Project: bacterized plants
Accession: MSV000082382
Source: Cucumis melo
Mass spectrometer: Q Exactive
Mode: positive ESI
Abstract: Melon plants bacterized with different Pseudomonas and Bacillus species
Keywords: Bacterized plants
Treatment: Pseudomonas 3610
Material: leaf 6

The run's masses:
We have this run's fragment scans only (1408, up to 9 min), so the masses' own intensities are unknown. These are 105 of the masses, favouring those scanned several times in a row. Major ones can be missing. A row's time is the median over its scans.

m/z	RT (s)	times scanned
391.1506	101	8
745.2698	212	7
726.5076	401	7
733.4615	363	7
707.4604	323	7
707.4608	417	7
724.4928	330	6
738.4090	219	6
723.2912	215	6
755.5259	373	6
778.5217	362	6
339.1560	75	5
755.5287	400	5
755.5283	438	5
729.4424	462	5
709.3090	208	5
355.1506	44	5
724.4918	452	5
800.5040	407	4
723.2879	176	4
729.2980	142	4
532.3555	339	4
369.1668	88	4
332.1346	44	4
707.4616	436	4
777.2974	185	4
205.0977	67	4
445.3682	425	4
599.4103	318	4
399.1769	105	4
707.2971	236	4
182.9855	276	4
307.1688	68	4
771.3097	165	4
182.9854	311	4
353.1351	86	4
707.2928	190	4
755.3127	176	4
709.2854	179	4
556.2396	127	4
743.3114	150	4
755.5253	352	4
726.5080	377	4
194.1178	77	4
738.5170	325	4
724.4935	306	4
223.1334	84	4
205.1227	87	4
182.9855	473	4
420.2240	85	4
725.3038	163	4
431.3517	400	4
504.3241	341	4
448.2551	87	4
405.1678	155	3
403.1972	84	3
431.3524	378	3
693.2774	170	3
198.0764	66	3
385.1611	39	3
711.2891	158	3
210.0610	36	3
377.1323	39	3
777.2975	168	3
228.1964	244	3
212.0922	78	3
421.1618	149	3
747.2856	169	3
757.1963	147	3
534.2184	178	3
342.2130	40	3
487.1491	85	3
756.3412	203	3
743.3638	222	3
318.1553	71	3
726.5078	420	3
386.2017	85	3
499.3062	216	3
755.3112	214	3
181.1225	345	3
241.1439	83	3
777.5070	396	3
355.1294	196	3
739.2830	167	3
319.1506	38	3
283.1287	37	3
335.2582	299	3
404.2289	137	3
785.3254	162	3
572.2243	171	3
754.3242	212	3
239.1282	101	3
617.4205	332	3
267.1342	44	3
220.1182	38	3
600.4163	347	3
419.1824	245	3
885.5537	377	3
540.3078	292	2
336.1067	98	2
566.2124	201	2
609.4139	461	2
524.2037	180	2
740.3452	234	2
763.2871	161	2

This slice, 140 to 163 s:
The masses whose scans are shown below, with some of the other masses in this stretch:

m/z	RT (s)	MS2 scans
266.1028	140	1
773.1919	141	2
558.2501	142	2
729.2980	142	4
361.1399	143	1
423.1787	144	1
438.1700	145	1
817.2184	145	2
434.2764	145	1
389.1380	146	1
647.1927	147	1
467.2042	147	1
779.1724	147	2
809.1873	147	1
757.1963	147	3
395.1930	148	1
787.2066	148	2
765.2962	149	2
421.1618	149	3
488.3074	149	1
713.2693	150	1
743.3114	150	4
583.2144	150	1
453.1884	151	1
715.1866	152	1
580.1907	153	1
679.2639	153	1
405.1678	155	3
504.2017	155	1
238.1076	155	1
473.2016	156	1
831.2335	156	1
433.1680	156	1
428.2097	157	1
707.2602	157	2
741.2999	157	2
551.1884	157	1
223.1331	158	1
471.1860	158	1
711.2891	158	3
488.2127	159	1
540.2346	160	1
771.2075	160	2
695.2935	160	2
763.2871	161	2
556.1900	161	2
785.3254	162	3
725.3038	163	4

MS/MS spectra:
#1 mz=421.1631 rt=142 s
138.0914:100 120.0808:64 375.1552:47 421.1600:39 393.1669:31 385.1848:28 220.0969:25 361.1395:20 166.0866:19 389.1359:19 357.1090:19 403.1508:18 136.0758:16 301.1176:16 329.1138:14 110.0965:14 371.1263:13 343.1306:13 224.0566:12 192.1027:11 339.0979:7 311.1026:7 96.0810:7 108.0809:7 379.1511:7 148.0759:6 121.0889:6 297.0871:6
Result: Precursor loses CO to 393.1669, CH4O to 389.1359. Fragments with one fitting formula: 166.0866 C9H12NO2+, 138.0914 C8H12NO+, 136.0758 C8H10NO+, 120.0808 C8H10N+, 110.0965 C7H12N+. No formula scored well. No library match.

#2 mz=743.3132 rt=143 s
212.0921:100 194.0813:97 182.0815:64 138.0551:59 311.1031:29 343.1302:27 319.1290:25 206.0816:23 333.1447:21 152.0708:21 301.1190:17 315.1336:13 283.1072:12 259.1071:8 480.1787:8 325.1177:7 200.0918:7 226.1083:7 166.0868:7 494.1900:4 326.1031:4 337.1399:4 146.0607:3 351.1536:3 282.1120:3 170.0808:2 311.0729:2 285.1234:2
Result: Fragments with one fitting formula: 166.0868 C9H12NO2+, 152.0708 C8H10NO2+, 138.0551 C7H8NO2+. No formula scored well. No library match.

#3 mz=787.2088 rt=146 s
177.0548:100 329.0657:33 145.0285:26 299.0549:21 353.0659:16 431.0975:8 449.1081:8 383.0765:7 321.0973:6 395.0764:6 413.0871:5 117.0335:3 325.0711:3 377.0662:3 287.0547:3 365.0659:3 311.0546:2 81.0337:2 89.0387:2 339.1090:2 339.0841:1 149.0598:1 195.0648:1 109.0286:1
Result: Assigned product ions: 329.0657 C17H13O7+, 177.0548 C10H9O3+. COc1cc(C=CC(=O)OCC2OC(OC3C(c4c(O)cc5oc(-c6ccc(O)c(O)c6)cc(=O)c5c4O)OC(CO)C(O)C3O)C(O)C(O)C2O)ccc1O or a close isomer (C37H38O19, [M+H]+). Class: Flavonoids.
Possible structures for C37H38O19 [M+H]+ (probability): COc1cc(C=CC(=O)OCC2OC(OC3C(c4c(O)cc5oc(-c6ccc(O)c(O)c6)cc(=O)c5c4O)OC(CO)C(O)C3O)C(O)C(O)C2O)ccc1O (19%); 7-O-(6-feruoylglucosyl)isoorientin, COc1cc(C=CC(=O)OCC2OC(Oc3cc4oc(-c5ccc(O)c(O)c5)cc(=O)c4c(O)c3C3OC(CO)C(O)C(O)C3O)C(O)C(O)C2O)ccc1O (8%); not listed (73%)

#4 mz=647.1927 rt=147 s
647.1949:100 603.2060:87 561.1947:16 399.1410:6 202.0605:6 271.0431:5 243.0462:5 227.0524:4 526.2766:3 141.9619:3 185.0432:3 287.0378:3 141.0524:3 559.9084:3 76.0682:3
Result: Fragment formulas: 603.2060 C28H36NaO13+, 561.1947 C26H34NaO12+, 399.1410 C20H24NaO7+, 271.0431 C9H12NaO8+. Ion C29H36NaO15+, likely [M+Na]+ of C29H36O15; structure open.
Possible structures for C29H36O15 [M+Na]+ (probability): COc1cc(C=CCO)ccc1OC(CO)C(O)c1ccc(OC2OC(COC(=O)CC(=O)O)C(O)C(O)C2O)c(OC)c1 (in silico) (15%); not listed (85%)

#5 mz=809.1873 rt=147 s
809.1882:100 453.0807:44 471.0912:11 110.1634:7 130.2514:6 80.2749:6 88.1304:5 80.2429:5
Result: Elutes with scan 3, and the two masses fit one molecule, C37H38O19, as [M+H]+ there and [M+Na]+ here. Likely COc1cc(C=CC(=O)OCC2OC(OC3C(c4c(O)cc5oc(-c6ccc(O)c(O)c6)cc(=O)c5c4O)OC(CO)C(O)C3O)C(O)C(O)C2O)ccc1O or a close isomer (C37H38O19, [M+Na]+). Class: Flavonoids. This ion alone may not settle the call.

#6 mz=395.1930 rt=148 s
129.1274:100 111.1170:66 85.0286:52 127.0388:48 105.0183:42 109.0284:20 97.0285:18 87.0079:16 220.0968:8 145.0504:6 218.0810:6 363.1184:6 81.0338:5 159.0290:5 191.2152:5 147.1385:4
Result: Peaks explained: 129.1274 C8H17O+, 127.0388 C6H7O3+, 111.1170 C8H15+, 109.0284 C6H5O2+, 105.0183 C3H5O4+, 85.0286 C4H5O2+. Ion C17H31O10+, likely [M+H]+ of C17H30O10; structure open. Class: Fatty Acyls.

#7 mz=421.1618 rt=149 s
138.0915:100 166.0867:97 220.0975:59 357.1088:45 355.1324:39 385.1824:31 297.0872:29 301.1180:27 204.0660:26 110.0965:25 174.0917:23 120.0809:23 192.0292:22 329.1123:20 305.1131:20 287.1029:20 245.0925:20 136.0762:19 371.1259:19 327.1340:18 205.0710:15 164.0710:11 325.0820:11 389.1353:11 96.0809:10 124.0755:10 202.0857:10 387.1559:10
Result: Precursor loses CH4O to 389.1353. Ion C20H25N2O8+, likely [M+H]+ of C20H24N2O8; structure open. This scan alone may not settle the call.

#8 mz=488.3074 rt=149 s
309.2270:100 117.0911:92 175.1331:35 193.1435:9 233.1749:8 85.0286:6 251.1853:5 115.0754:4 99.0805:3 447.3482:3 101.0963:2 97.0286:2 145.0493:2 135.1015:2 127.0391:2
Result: Fragments: 309.2270 C15H33O6+, 233.1749 C12H25O4+, 193.1435 C9H21O4+, 175.1331 C9H19O3+, 117.0911 C6H13O2+, 85.0286 C4H5O2+. Ion C21H46NO11+, likely [M+NH4]+ of C21H42O11; structure open.
Possible structures for C21H42O11 [M+NH4]+ (probability): CC(O)COC(C)COC(C)COC(C)COC(C)COC1OC(CO)C(O)C(O)C1O (in silico) (7%); CC(CO)OCC(C)OCC(C)OCC(C)OCC(C)OC1OC(CO)C(O)C(O)C1O (in silico) (6%); not listed (87%)

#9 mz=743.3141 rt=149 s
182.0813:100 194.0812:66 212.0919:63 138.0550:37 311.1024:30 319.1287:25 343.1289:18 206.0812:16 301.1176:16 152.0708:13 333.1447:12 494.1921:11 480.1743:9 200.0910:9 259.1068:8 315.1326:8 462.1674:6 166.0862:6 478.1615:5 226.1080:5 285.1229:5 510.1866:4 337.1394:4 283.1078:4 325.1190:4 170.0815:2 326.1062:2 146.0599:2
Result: Fragments with one fitting formula: 152.0708 C8H10NO2+, 138.0550 C7H8NO2+. Tentative formulas, best first: C36H47N4O13+, score 0.10. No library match.

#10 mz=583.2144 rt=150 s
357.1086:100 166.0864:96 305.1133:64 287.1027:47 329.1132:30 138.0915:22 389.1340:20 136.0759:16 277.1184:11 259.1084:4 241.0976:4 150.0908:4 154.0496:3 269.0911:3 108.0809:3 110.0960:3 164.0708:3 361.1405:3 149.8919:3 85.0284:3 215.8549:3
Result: Tentative formulas, best first: C26H35N2O13+, score 0.63. The first would be C26H31NO13 as [M+NH4]+. Under C26H35N2O13+: assigned product ions: 357.1086 C18H17N2O6+, 329.1132 C17H17N2O5+, 305.1133 C15H17N2O5+, 287.1027 C15H15N2O4+, 166.0864 C9H12NO2+, 138.0915 C8H12NO+. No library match.

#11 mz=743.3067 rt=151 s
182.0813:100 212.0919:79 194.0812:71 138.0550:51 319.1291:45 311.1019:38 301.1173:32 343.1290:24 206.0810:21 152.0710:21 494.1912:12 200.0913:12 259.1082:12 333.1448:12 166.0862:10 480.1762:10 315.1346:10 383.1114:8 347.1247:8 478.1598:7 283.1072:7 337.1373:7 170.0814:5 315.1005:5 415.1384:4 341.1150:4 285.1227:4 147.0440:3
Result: Fragments with one fitting formula: 152.0710 C8H10NO2+, 138.0550 C7H8NO2+. No formula scored well. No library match.

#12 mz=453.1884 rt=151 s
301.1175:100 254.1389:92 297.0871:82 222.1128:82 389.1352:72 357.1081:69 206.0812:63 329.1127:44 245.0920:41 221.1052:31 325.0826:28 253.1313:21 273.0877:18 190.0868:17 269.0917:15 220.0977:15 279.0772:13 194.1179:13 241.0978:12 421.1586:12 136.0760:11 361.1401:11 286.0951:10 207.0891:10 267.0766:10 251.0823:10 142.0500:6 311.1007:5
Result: Fragment formulas: 301.1175 C16H17N2O4+, 254.1389 C13H20NO4+, 222.1128 C12H16NO3+. Tentative composition C21H29N2O9+.

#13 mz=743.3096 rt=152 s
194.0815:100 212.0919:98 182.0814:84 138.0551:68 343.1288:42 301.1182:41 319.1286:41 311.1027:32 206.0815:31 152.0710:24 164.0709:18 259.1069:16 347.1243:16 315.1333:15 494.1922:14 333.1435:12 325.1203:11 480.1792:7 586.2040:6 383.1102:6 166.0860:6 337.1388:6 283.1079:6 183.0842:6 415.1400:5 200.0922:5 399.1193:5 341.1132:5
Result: Fragments with one fitting formula: 152.0710 C8H10NO2+, 138.0551 C7H8NO2+. No formula scored well. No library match.

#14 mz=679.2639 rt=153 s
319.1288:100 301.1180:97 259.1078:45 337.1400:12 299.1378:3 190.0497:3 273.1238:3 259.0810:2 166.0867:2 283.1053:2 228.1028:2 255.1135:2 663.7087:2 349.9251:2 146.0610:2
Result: Tentative formulas, best first: C37H40N2NaO9+, score 0.16. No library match.

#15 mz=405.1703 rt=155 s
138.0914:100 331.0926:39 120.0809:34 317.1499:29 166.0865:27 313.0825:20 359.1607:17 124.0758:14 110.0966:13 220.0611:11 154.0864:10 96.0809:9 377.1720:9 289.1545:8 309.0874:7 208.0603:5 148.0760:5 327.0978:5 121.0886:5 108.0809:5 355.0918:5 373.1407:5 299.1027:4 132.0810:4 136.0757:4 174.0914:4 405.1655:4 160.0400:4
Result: Fragments with one fitting formula: 154.0864 C8H12NO2+, 138.0914 C8H12NO+, 124.0758 C7H10NO+, 120.0809 C8H10N+, 110.0966 C7H12N+. No formula scored well. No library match.

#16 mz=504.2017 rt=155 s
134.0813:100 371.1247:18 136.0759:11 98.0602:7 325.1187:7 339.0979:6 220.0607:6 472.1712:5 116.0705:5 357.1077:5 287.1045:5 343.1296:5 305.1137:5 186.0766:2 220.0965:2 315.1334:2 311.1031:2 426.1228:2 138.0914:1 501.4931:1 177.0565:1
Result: Fragments with one fitting formula: 136.0759 C8H10NO+, 134.0813 C5H12NO3+, 116.0705 C5H10NO2+, 98.0602 C5H8NO+. Tentative formulas, best first: C21H34N3O9S+, score 0.10. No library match.

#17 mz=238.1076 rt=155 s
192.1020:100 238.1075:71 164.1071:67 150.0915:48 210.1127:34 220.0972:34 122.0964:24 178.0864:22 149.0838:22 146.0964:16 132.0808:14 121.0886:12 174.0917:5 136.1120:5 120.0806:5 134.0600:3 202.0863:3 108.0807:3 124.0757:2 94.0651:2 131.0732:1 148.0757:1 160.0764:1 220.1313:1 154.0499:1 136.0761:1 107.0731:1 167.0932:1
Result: Assigned ions: 192.1020 C11H14NO2+, 164.1071 C10H14NO+. Ion C12H16NO4+, likely [M+H]+ of C12H15NO4; structure open.

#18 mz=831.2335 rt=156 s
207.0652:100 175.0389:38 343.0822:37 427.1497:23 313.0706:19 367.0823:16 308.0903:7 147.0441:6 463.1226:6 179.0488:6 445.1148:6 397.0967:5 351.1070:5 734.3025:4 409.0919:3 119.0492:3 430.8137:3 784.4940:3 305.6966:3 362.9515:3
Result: Assigned ions: 343.0822 C18H15O7+, 207.0652 C11H11O4+, 175.0389 C10H7O3+. Ion C39H43O20+, likely [M+H]+ of C39H42O20; structure open. Class: Flavonoids.
Possible structures for C39H42O20 [M+H]+ (probability): 7-O-(6-sinapoylglucosyl)isoscoparin, COc1cc(-c2cc(=O)c3c(O)c(C4OC(CO)C(O)C(O)C4O)c(OC4OC(COC(=O)C=Cc5cc(OC)c(O)c(OC)c5)C(O)C(O)C4O)cc3o2)ccc1O (22%); COc1cc(-c2cc(=O)c3c(O)c(C4OC(CO)C(O)C(O)C4OC4OC(COC(=O)C=Cc5cc(OC)c(O)c(OC)c5)C(O)C(O)C4O)c(O)cc3o2)ccc1O (in silico) (12%); not listed (66%)

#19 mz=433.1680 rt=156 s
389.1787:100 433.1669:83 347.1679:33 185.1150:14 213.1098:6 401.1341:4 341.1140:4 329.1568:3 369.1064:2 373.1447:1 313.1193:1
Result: Ion C17H30NaO11+, likely [M+Na]+ of C17H30O11; structure open.

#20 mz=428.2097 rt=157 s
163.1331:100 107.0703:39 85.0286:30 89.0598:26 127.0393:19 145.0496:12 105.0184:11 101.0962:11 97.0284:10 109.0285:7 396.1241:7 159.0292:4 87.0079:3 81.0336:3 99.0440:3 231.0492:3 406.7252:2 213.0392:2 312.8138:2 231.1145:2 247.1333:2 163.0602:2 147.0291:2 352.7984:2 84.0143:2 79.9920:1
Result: Fragments with one fitting formula: 163.1331 C8H19O3+, 127.0393 C6H7O3+, 107.0703 C4H11O3+, 89.0598 C4H9O2+, 85.0286 C4H5O2+. Tentative formulas, best first: C21H34NO6S+, score 0.11. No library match.

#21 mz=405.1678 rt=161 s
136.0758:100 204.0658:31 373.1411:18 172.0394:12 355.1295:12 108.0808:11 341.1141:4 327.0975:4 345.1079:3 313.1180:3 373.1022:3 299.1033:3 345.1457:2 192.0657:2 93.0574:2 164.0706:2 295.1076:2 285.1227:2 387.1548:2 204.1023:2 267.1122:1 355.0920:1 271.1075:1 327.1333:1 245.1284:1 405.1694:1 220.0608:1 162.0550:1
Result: Precursor loses CH4O to 373.1411. Fragments with one fitting formula: 136.0758 C8H10NO+, 108.0808 C7H10N+. No formula scored well. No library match.

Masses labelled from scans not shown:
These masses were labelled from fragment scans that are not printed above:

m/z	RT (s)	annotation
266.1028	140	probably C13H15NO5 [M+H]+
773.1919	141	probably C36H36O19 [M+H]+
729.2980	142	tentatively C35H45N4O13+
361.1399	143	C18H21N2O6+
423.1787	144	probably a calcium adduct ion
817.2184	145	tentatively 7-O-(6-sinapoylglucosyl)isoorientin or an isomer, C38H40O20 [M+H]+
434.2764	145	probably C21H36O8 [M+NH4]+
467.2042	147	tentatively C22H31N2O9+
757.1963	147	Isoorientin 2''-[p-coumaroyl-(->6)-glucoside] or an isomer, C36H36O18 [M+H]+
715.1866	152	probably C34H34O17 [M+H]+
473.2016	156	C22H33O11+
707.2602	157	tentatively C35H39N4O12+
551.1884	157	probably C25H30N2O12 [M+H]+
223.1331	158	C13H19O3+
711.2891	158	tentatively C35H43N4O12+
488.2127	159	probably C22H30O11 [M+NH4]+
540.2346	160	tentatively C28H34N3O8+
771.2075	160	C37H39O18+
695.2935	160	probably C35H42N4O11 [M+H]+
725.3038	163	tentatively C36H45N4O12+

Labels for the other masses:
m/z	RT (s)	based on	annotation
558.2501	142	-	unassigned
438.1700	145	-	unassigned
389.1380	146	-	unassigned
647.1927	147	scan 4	probably C29H36O15 [M+Na]+
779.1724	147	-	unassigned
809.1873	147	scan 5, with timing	probably [M+Na]+ of the molecule that gives 787.2066 (C37H38O19)
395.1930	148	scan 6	probably C17H30O10 [M+H]+
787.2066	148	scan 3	COc1cc(C=CC(=O)OCC2OC(OC3C(c4c(O)cc5oc(-c6ccc(O)c(O)c6)cc(=O)c5c4O)OC(CO)C(O)C3O)C(O)C(O)C2O)ccc1O or an isomer, C37H38O19 [M+H]+
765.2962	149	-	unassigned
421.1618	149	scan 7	probably C20H24N2O8 [M+H]+
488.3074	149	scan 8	probably C21H42O11 [M+NH4]+
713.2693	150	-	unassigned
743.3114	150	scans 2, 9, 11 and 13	unassigned
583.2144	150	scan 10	unassigned
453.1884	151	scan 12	tentatively C21H29N2O9+
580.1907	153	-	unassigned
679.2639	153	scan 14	unassigned
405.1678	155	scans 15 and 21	unassigned
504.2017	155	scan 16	unassigned
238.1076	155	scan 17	probably C12H15NO4 [M+H]+
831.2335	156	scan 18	probably C39H42O20 [M+H]+
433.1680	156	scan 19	probably C17H30O11 [M+Na]+
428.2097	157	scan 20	unassigned
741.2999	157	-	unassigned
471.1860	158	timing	probably [M+H]+ of the molecule that gives 488.2127 (C22H30O11)
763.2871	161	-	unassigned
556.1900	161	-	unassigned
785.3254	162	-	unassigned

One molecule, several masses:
- At 148 s, 2 masses probably come from one molecule, COc1cc(C=CC(=O)OCC2OC(OC3C(c4c(O)cc5oc(-c6ccc(O)c(O)c6)cc(=O)c5c4O)OC(CO)C(O)C3O)C(O)C(O)C2O)ccc1O or an isomer (C37H38O19): 787.2066 [M+H]+ and 809.1873 [M+Na]+.
- At 159 s, 2 masses probably come from one molecule, C22H30O11: 488.2127 [M+NH4]+ and 471.1860 [M+H]+.